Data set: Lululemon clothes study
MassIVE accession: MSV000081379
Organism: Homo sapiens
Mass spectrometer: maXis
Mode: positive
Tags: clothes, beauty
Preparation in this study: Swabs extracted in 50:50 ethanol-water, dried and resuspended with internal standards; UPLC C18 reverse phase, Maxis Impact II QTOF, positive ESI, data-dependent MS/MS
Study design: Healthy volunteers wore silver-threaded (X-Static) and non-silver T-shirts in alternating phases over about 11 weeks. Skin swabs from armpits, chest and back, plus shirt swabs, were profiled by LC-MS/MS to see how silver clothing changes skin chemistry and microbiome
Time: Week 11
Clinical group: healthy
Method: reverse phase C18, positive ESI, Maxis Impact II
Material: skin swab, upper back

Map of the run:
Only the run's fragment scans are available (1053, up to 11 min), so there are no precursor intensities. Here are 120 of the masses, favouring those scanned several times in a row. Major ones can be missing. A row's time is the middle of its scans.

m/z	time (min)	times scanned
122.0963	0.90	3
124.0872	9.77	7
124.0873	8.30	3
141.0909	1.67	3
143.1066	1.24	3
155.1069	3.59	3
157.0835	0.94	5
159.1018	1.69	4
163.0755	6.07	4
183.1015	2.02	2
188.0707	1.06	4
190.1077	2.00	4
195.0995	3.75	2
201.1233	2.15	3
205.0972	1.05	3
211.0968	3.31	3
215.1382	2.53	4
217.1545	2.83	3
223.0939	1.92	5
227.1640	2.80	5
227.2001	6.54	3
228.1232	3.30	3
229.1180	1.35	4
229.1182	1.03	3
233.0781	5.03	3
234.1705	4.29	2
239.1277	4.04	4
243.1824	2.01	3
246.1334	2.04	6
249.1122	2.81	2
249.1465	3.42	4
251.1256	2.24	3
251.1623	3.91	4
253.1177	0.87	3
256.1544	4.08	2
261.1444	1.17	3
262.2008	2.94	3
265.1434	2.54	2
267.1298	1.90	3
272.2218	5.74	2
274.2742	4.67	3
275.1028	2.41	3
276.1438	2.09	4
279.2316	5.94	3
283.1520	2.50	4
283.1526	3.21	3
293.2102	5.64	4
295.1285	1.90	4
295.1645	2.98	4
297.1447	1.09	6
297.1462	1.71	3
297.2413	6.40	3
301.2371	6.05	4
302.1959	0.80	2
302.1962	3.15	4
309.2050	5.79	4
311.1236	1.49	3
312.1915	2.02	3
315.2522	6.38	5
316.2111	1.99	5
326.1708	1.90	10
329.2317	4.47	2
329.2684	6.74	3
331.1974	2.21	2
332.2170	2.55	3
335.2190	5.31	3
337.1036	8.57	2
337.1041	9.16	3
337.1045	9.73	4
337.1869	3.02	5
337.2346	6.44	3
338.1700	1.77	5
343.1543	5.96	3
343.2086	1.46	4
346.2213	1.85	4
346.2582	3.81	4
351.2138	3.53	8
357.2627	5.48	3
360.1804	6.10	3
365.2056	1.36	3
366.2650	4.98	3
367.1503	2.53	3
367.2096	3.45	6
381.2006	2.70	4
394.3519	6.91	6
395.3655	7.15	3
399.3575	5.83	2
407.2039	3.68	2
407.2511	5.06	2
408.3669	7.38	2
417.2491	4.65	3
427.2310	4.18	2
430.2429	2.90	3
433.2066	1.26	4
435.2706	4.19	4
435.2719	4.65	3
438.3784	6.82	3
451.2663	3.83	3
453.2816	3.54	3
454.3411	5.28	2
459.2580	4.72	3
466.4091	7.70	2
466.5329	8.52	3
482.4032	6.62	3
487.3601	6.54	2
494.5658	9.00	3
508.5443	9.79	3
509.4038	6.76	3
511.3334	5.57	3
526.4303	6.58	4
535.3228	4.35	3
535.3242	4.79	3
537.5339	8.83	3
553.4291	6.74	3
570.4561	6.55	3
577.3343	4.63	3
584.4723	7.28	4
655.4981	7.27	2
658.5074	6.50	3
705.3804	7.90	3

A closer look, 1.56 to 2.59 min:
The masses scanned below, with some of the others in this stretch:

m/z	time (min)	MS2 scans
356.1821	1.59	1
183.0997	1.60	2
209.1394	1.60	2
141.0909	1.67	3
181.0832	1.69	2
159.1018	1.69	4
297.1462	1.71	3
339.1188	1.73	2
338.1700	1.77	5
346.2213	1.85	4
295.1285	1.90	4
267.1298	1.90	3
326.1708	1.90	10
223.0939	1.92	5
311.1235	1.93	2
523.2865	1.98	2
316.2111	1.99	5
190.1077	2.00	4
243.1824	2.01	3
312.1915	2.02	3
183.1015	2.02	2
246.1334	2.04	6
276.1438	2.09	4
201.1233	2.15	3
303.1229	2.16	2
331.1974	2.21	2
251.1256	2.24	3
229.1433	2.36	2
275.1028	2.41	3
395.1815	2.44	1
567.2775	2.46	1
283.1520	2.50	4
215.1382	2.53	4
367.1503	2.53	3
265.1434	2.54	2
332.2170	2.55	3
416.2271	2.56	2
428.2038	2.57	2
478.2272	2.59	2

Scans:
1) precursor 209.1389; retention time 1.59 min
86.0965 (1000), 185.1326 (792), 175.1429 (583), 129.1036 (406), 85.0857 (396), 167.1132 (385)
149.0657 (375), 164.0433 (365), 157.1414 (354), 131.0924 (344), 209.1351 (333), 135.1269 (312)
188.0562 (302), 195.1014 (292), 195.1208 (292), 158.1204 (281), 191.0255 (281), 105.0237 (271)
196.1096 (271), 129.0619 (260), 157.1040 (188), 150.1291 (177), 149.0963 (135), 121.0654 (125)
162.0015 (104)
Precursor loses C6H6 to 131.0924. Small ions: 86.0965 C5H12N+. No formula scored well. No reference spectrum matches.

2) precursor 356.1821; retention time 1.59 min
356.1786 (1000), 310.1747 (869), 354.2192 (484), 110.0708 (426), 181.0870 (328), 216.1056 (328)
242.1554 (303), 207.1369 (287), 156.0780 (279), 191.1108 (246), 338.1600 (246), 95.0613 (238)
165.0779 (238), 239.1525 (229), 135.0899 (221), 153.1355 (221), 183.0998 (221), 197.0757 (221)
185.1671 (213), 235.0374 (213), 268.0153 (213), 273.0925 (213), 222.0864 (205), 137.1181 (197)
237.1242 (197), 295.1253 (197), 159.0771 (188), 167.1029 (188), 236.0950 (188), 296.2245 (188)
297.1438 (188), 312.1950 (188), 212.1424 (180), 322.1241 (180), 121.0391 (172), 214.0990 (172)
Precursor loses CO2 to 312.1950, CH2O2 to 310.1747. Small ions: 95.0613 C5H7N2+. No formula scored well. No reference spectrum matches.

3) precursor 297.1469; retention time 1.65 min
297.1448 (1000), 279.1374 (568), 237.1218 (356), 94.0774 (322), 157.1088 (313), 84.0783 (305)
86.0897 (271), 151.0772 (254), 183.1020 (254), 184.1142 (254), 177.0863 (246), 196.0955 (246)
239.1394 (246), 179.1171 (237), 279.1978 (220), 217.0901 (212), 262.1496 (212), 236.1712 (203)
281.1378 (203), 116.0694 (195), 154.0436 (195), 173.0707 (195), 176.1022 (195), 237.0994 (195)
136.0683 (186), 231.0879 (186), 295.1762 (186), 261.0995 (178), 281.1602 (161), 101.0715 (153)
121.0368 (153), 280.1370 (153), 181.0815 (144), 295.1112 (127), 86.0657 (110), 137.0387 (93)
Precursor loses H2O to 279.1374. Small ions: 116.0694 C5H10NO2+, 101.0715 C4H9N2O+. No formula scored well. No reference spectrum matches.

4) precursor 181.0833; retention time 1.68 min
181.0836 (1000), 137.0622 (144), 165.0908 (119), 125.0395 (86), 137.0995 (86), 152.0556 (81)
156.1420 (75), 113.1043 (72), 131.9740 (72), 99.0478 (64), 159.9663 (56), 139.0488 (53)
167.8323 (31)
Composition C8H14NaO3+; not identified further. This ion alone may not settle the call.

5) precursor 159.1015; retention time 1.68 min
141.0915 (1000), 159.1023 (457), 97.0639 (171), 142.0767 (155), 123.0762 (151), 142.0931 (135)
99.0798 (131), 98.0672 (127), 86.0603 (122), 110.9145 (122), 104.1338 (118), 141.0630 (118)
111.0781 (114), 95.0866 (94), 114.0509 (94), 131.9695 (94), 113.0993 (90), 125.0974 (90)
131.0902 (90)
Likely formula C8H14O3 ([M+H]+, ion C8H15O3+). This scan alone may not settle the call. (p = 0.82).
Fragment ions: 159.1023 precursor; 141.0915 C8H13O2+ (H2O lost); 99.0798 C6H11O+ (C2H4O2 lost); 97.0639 C6H9O+ (C2H6O2 lost); 95.0866 C7H11+ (CH2O2 + H2O lost)

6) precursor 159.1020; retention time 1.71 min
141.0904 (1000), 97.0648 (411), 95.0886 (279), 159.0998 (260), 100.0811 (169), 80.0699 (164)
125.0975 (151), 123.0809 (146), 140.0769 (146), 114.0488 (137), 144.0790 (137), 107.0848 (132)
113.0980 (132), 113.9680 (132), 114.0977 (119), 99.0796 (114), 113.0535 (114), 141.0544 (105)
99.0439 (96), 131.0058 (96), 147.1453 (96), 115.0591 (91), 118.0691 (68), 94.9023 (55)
Ion formula probably C8H15O3+. (p = 0.89).
Fragment ions: 159.0998 precursor; 141.0904 C8H13O2+ (H2O lost); 123.0809 C8H11O+ (2 H2O lost); 113.0980 C7H13O+ (CH2O2 lost); 99.0796 C6H11O+ (C2H4O2 lost); 99.0439 C5H7O2+ (C3H8O lost); 97.0648 C6H9O+ (C2H6O2 lost)

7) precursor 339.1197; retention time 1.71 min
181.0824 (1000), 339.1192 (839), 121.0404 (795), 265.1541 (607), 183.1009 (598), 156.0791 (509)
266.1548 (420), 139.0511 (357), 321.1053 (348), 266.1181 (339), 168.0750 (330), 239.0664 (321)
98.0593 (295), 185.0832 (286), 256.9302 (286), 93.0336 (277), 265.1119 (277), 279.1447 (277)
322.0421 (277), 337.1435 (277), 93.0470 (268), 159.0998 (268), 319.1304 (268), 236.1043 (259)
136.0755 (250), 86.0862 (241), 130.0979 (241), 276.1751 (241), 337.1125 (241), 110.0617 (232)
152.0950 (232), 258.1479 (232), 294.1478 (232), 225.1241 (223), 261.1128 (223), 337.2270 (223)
Small ions: 110.0617 C6H8NO+. Tentative formulas, best first: C12H23N2O7S+, score 0.15. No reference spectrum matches.

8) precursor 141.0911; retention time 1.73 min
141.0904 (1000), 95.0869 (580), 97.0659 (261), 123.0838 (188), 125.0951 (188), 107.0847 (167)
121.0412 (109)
Appears at about the same time as scan 5, and together they fit one molecule, C8H14O3, as [M+H]+ there and [M+H-H2O]+ here. The ion is then C8H13O2+.
Fragment ions: 141.0904 precursor; 97.0659 C6H9O+ (C2H4O lost); 95.0869 C7H11+ (CH2O2 lost)

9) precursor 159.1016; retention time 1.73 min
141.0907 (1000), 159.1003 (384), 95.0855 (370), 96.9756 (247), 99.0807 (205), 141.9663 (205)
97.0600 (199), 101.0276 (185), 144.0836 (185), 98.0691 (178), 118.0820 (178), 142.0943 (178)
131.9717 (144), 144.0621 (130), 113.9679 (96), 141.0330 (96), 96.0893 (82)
Ion formula probably C8H15O3+.

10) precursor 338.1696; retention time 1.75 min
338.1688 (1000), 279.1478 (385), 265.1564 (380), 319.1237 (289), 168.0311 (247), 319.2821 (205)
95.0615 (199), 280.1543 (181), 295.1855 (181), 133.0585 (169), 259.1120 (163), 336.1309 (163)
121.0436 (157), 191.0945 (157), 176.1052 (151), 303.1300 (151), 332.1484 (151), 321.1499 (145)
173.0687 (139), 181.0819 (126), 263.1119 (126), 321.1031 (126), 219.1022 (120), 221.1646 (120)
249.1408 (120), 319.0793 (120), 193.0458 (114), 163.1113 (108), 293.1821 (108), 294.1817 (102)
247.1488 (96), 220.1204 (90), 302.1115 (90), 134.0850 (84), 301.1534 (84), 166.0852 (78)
Precursor loses CO2 to 294.1817. Small ions: 95.0615 C5H7N2+. No formula scored well. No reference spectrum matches.

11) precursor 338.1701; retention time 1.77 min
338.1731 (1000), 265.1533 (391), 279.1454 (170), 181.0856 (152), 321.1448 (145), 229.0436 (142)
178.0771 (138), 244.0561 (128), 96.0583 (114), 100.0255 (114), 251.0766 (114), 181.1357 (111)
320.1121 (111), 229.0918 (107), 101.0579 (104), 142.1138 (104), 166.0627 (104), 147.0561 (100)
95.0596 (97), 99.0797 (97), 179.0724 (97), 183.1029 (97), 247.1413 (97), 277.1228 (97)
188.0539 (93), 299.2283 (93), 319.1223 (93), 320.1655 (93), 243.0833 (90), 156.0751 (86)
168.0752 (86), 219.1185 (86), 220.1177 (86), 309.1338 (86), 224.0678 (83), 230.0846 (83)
Precursor loses NH3 to 321.1448. Tentative formulas, best first: C16H24N3O5+, score 0.51. Top candidate: [M+H]+ of C16H23N3O5. Under C16H24N3O5+: assigned ions: 321.1448 C16H21N2O5+, 265.1533 C14H21N2O3+, 224.0678 C9H10N3O4+, 220.1177 C9H18NO5+, 188.0539 C7H10NO5+, 183.1029 C10H15O3+, 181.1357 C10H17N2O+, 181.0856 C10H13O3+, 168.0752 C7H10N3O2+, 156.0751 C6H10N3O2+, 147.0561 C8H7N2O+, 99.0797 C6H11O+, 95.0596 C5H7N2+. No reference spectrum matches.

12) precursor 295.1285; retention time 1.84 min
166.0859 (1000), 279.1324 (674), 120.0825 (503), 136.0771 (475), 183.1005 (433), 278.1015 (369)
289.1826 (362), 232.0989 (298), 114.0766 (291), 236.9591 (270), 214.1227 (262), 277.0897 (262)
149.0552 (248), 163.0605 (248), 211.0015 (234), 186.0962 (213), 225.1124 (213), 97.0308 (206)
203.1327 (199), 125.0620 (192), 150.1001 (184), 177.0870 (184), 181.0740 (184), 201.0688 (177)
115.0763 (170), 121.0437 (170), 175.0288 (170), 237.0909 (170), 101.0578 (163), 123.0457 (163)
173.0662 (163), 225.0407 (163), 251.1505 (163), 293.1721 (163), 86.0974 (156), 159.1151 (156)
Precursor loses NH3 to 278.1015, C5H7NO3 to 166.0859. Tentative formulas, best first: C14H19N2O5+, score 0.77. Top candidate: [M+H]+ of C14H18N2O5. Under C14H19N2O5+: fragments: 278.1015 C14H16NO5+, 232.0989 C13H14NO3+, 225.1124 C12H17O4+, 183.1005 C10H15O3+, 177.0870 C6H13N2O4+, 166.0859 C9H12NO2+, 163.0605 C6H11O5+, 159.1151 C12H15+, 149.0552 C4H9N2O4+, 136.0771 C8H10NO+, 123.0457 C7H7O2+, 120.0825 C8H10N+, 115.0763 C6H11O2+, 86.0974 C5H12N+. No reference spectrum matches.

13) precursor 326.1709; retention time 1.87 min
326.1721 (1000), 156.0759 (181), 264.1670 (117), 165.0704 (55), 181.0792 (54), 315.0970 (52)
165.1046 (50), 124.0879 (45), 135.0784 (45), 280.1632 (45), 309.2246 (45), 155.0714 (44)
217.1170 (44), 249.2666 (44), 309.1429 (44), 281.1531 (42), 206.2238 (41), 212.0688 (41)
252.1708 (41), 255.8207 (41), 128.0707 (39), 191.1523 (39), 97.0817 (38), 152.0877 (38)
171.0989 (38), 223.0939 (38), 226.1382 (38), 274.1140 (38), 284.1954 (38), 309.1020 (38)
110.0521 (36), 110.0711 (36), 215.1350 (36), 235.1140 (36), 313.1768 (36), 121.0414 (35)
Likely formula C15H23N3O5 ([M+H]+, ion C15H24N3O5+). (p = 0.75). Likely class: Carboxylic acids and derivatives. This scan alone may not settle the call.
Fragment ions: 326.1721 precursor; 309.1429 C15H21N2O5+ (NH3 lost); 281.1531 C14H21N2O4+ (CH3NO lost); 280.1632 C14H22N3O3+ (CH2O2 lost); 252.1708 C13H22N3O2+ (C2H2O3 lost); 226.1382 C7H20N3O5+; 217.1170 C9H17N2O4+; 165.0704 C13H9+; 156.0759 C6H10N3O2+; 155.0714 C8H11O3+; 128.0707 C6H10NO2+; 124.0879 C6H10N3+; 121.0414 C6H5N2O+; 110.0711 C5H8N3+
Possible structures for C15H23N3O5 [M+H]+ (probability): O=C(O)CCCCCCCC(=O)NC(Cc1cnc[nH]1)C(=O)O (in silico): 14%; none of these: 86%

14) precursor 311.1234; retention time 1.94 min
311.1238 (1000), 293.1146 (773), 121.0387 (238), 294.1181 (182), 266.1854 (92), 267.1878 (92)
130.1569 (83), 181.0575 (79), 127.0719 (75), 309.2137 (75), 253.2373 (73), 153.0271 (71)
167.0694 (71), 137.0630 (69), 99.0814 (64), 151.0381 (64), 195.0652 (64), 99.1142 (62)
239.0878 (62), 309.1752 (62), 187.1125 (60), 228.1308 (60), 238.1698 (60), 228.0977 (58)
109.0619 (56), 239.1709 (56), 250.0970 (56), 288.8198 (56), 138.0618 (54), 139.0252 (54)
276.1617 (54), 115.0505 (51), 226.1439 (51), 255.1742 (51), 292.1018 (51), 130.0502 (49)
Precursor loses H2O to 293.1146. Tentative formulas, best first: C14H19N2O6+, score 0.68. Top candidate: [M+H]+ of C14H18N2O6. Under C14H19N2O6+: assigned ions: 293.1146 C14H17N2O5+, 195.0652 C10H11O4+, 187.1125 C13H15O+, 167.0694 C9H11O3+, 151.0381 C8H7O3+, 139.0252 C3H7O6+, 130.0502 C5H8NO3+, 121.0387 C6H5N2O+, 115.0505 C4H7N2O2+, 109.0619 C2H9N2O3+, 99.0814 C6H11O+. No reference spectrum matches.

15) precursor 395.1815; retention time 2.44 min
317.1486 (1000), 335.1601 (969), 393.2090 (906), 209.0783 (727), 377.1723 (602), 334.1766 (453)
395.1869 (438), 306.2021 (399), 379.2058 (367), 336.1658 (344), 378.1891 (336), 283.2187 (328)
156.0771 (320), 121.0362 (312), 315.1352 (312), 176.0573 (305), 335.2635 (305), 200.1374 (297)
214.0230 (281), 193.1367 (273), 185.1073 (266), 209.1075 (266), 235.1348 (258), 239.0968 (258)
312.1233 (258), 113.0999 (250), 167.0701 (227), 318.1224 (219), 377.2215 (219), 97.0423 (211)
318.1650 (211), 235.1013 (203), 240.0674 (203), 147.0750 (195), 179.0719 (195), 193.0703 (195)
Precursor loses H2O to 377.1723, C2H4O2 to 335.1601. Small ions: 147.0750 C5H11N2O3+. No formula scored well. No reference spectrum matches.

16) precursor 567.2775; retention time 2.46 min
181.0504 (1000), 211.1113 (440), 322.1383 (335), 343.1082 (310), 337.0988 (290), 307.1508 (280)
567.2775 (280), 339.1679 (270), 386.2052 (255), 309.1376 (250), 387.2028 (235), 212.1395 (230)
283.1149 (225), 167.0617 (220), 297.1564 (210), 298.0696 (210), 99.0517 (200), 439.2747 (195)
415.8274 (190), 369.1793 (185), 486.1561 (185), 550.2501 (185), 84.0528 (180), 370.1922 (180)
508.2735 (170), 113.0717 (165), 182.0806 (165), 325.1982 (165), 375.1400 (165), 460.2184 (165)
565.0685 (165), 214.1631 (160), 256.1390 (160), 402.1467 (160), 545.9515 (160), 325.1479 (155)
Precursor loses NH3 to 550.2501. Small ions: 113.0717 C5H9N2O+. No formula scored well. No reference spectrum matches.

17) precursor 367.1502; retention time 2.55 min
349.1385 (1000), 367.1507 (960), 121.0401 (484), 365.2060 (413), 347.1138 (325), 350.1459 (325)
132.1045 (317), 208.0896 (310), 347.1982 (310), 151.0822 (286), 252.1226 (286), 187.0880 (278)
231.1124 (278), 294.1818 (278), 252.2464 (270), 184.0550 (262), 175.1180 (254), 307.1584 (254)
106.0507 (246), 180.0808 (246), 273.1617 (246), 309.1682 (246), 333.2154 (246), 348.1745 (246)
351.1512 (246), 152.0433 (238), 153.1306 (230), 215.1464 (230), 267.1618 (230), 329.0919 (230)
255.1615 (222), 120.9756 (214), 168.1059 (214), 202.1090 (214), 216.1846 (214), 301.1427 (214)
Precursor loses H2O to 349.1385, C6H12O6 to 187.0880. No formula scored well. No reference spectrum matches.

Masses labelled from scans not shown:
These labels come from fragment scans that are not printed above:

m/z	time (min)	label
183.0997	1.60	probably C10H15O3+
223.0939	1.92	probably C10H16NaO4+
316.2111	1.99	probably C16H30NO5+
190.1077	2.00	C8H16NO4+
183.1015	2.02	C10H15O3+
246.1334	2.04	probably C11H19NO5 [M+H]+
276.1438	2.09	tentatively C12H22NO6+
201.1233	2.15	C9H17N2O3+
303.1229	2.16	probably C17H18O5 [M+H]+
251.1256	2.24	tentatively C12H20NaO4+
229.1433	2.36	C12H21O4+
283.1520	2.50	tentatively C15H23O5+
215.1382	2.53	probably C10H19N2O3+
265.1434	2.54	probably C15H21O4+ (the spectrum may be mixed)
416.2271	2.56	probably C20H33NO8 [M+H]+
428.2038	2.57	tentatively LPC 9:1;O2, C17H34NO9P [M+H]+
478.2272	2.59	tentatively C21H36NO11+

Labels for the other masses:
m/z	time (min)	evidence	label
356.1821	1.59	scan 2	no label
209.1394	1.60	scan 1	no label
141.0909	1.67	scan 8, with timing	probably [M+H-H2O]+ of the molecule that gives 159.1018 (C8H14O3)
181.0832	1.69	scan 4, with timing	probably [M+Na]+ of the molecule that gives 159.1018 (C8H14O3)
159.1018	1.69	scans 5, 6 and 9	probably C8H14O3 [M+H]+
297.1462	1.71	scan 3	no label
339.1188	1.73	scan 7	no label
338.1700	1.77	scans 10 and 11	no label
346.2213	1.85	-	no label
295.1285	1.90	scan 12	no label
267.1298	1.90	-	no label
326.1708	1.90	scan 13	probably C15H23N3O5 [M+H]+
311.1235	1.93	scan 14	no label
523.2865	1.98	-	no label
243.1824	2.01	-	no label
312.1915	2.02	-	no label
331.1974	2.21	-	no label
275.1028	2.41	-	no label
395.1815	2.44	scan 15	no label
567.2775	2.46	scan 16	no label
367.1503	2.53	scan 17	no label
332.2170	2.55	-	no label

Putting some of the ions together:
- At 1.69 min, 3 masses probably come from one molecule, C8H14O3: 159.1018 [M+H]+, 181.0832 [M+Na]+ and 141.0909 [M+H-H2O]+.